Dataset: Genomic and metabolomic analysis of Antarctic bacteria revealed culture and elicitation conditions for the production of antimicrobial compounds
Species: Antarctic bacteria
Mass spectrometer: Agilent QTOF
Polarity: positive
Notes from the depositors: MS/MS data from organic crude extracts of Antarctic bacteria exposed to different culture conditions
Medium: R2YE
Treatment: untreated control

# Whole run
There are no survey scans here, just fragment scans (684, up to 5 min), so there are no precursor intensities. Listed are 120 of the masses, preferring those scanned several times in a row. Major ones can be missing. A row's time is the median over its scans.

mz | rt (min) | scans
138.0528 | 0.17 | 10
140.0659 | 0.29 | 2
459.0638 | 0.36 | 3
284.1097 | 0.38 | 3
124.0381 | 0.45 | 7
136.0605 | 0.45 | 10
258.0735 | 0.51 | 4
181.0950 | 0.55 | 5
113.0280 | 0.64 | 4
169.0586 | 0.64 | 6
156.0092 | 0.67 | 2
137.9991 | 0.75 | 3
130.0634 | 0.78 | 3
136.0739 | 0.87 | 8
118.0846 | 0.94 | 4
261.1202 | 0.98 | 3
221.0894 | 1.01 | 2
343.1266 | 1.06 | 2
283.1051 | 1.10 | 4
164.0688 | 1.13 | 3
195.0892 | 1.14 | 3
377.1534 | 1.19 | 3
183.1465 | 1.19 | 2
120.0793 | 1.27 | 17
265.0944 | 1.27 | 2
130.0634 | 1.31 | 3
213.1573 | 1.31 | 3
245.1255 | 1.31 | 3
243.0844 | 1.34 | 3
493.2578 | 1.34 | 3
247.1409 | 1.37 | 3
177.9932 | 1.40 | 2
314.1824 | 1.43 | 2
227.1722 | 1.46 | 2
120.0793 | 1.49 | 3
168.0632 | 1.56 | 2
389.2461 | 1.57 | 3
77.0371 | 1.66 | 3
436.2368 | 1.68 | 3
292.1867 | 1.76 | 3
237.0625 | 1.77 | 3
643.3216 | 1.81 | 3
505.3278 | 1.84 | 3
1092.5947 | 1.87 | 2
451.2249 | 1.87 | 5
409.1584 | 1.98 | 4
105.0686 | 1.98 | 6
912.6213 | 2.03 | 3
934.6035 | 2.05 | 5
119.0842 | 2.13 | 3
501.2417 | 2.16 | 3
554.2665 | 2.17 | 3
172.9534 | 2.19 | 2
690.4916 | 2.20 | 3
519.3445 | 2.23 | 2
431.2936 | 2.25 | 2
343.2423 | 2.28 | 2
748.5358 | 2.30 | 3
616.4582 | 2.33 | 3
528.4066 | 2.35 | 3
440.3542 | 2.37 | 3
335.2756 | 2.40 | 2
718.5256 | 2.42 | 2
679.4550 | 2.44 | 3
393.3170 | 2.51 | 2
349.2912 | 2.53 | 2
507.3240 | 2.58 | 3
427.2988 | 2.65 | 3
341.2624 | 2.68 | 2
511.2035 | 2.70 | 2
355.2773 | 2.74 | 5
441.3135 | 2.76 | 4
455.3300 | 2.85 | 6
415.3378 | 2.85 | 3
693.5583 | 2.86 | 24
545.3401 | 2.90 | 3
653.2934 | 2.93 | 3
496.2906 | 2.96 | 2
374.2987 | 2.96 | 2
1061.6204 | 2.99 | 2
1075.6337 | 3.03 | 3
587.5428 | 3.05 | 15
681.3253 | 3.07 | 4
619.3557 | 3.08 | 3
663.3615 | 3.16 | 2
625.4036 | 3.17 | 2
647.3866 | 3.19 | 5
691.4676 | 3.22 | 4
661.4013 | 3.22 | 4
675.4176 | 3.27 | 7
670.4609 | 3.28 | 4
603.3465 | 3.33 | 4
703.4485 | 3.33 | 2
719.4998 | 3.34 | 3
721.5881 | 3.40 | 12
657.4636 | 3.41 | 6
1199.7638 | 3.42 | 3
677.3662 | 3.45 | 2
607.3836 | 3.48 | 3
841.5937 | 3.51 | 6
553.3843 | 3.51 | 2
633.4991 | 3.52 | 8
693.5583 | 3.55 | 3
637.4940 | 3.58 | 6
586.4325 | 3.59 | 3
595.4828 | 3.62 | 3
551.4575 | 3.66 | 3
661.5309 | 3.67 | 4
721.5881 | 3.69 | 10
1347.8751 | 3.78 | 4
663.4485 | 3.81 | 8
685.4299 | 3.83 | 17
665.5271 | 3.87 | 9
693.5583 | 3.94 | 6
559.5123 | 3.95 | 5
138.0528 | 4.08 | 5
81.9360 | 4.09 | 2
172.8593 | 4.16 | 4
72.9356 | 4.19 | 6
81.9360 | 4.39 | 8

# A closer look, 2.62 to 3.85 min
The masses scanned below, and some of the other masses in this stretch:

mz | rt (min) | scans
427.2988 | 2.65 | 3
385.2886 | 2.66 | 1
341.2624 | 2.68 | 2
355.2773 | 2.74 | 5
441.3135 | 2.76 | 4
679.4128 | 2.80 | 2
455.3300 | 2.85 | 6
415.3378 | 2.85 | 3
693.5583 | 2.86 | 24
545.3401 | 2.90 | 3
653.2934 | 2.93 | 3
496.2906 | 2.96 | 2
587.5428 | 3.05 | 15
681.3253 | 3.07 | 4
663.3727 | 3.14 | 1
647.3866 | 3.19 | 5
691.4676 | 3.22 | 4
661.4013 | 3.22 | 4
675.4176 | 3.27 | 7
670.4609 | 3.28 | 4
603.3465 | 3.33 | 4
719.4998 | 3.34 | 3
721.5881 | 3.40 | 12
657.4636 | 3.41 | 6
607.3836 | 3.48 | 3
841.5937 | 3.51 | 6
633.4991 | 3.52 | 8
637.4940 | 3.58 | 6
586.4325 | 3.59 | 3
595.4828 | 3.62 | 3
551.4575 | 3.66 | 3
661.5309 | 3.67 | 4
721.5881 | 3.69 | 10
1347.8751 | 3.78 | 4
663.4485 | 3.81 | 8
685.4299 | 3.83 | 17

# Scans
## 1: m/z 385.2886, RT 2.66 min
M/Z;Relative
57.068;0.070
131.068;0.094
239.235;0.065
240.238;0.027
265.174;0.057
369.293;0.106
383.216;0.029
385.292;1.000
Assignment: Ion formula probably C20H42NaO5+. This ion alone may not settle the call.

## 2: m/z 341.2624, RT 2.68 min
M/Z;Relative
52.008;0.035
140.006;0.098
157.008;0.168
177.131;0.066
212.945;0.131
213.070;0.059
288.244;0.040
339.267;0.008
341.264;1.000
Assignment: Composition C18H38NaO4+; not identified further. This ion alone may not settle the call.

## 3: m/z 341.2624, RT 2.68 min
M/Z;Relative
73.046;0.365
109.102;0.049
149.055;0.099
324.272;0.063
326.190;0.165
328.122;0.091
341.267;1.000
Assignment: Ion formula probably C18H38NaO4+. This ion alone may not settle the call.

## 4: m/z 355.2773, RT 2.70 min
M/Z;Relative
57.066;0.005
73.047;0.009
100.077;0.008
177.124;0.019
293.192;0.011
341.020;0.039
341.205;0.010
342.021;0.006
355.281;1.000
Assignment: Reads as siloxane background ion. A better scan would help confirm this. Confidence 0.93.

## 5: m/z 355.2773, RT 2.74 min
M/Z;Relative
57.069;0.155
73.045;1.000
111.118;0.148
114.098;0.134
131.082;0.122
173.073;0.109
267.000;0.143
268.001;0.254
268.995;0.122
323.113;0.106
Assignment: Reads as siloxane background ion. A better scan would help confirm this. Confidence 0.93.

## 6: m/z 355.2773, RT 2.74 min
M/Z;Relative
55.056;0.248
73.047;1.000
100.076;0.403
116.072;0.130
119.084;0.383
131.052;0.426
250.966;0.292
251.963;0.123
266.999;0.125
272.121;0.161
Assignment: Reads as siloxane background ion. A better scan would help confirm this. Confidence 0.93.

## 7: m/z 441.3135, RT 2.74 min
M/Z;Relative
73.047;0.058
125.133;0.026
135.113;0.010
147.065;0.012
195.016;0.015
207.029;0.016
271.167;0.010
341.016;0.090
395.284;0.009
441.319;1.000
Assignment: Reads as siloxane background ion. A better scan would help confirm this. Confidence 0.93.

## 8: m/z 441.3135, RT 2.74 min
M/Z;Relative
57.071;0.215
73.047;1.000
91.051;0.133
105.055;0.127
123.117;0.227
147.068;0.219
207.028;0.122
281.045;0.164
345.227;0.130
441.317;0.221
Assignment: Reads as siloxane background ion. A better scan would help confirm this. Confidence 0.93.

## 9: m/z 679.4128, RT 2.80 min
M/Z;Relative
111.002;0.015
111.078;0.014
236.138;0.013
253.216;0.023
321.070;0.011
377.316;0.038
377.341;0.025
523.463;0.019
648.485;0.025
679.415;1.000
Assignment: [M+Na]+ of C39H60O8, probably CC(C)(C)c1cc(CCC(=O)OCC(CO)(CO)COC(=O)CCc2cc(C(C)(C)C)c(O)c(C(C)(C)C)c2)cc(C(C)(C)C)c1O. Confidence 0.70. Likely class: Benzene and substituted derivatives. This ion alone may not settle the call.
Peak assignments:
- 111.078: C5H12NaO+
- 253.216: C16H29O2+
- 679.415: precursor

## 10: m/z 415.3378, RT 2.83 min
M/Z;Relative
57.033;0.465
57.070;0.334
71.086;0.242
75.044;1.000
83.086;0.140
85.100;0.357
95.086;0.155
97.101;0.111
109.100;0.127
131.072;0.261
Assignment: Ion C24H47O5+, likely [M+H]+ of C24H46O5; structure open. Confidence 0.79. Likely class: Glycerolipids.
Structure candidates for C24H48O6 [M+H-H2O]+, most likely first:
- 3-(2,3-Dihydroxypropoxy)-2-hydroxypropyl stearate, CCCCCCCCCCCCCCCCCC(=O)OCC(O)COCC(O)CO: 11%
- [2-(2,3-dihydroxypropoxy)-3-hydroxypropyl] octadecanoate, CCCCCCCCCCCCCCCCCC(=O)OCC(CO)OCC(O)CO: 3%
- other: 86%
Peak assignments:
- 57.033: C3H5O+
- 57.070: C4H9+
- 71.086: C5H11+
- 75.044: C3H7O2+
- 83.086: C6H11+
- 85.100: C6H13+
- 95.086: C7H11+
- 97.101: C7H13+
- 109.100: C8H13+

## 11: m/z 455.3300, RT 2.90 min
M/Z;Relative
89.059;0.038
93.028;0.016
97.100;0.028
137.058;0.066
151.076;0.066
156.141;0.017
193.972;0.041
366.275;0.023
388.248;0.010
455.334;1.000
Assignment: Ion formula probably C24H48NaO6+. A better scan would help confirm this. Confidence 0.75.
Peak assignments:
- 97.100: C7H13+
- 151.076: C9H11O2+
- 455.334: precursor

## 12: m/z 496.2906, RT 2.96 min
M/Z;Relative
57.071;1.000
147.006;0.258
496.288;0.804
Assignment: Ion C28H44NNaO3P+, likely [M+Na]+ of C28H44NO3P; structure open. This ion alone may not settle the call. Confidence 0.70.
Peak assignments:
- 57.071: C4H9+
- 496.288: precursor

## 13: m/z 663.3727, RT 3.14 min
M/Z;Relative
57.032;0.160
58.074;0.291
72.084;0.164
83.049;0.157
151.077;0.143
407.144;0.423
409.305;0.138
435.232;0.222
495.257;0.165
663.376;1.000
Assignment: By mass alone: 57.032 C3H5O+.

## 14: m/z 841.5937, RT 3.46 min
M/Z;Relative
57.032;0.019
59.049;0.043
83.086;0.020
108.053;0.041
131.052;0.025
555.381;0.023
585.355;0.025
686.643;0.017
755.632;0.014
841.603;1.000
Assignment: By mass alone: 83.086 C6H11+, 59.049 C3H7O+.

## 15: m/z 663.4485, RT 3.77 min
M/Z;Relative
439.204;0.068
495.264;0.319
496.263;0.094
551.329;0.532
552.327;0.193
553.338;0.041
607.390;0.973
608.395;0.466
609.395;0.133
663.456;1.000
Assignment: C42H63O4P, seen as [M+H]+. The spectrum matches Tris(2,4-di-tert-butylphenyl)phosphate, CC(C)(C)c1ccc(OP(=O)(Oc2ccc(C(C)(C)C)cc2C(C)(C)C)Oc2ccc(C(C)(C)C)cc2C(C)(C)C)c(C(C)(C)C)c1 (MSI level 2). (Organic acids and derivatives > Organic phosphoric acids and derivatives).
Peak assignments:
- 439.204: C26H32O4P+
- 495.264: C30H40O4P+
- 551.329: C34H48O4P+
- 553.338: C34H50O4P+
- 607.390: C38H56O4P+
- 663.456: precursor

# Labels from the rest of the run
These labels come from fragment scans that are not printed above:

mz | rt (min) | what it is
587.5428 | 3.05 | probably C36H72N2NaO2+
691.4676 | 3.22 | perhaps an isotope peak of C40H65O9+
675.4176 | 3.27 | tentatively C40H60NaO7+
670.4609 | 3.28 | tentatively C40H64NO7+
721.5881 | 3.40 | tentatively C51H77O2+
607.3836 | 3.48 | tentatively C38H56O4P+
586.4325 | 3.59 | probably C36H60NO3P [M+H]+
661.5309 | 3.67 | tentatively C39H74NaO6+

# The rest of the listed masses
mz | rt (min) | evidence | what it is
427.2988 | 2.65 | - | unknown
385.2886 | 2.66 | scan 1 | tentatively C20H42NaO5+
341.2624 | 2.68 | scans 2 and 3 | probably C18H38NaO4+
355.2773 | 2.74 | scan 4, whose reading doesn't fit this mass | unknown
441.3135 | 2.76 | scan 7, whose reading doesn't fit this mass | unknown
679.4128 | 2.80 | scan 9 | likely CC(C)(C)c1cc(CCC(=O)OCC(CO)(CO)COC(=O)CCc2cc(C(C)(C)C)c(O)c(C(C)(C)C)c2)cc(C(C)(C)C)c1O, C39H60O8 [M+Na]+, usually a lab contaminant
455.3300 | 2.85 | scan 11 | tentatively C24H48NaO6+
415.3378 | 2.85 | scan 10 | probably C24H46O5 [M+H]+
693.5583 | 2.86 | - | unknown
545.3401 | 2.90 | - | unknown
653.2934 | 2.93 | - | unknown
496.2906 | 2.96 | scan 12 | probably C28H44NO3P [M+Na]+
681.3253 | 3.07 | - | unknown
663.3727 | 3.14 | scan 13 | unknown
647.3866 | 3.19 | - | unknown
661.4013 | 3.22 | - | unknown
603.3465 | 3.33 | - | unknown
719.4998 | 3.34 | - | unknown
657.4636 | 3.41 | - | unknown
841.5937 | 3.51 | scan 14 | unknown
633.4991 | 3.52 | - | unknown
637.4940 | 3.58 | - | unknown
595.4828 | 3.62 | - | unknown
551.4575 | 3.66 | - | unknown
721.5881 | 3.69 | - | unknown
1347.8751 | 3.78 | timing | probably [2M+Na]+ of the molecule that gives 663.4485 (putatively Tris(2,4-di-tert-butylphenyl)phosphate), usually a lab contaminant
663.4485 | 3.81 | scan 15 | putatively Tris(2,4-di-tert-butylphenyl)phosphate, C42H63O4P [M+H]+, usually a lab contaminant
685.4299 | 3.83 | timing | probably [M+Na]+ of the molecule that gives 663.4485 (putatively Tris(2,4-di-tert-butylphenyl)phosphate), usually a lab contaminant

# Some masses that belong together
- At 3.81 min, 3 masses probably come from one molecule, putatively Tris(2,4-di-tert-butylphenyl)phosphate (C42H63O4P), usually a lab contaminant: 663.4485 [M+H]+, 685.4299 [M+Na]+ and 1347.8751 [2M+Na]+.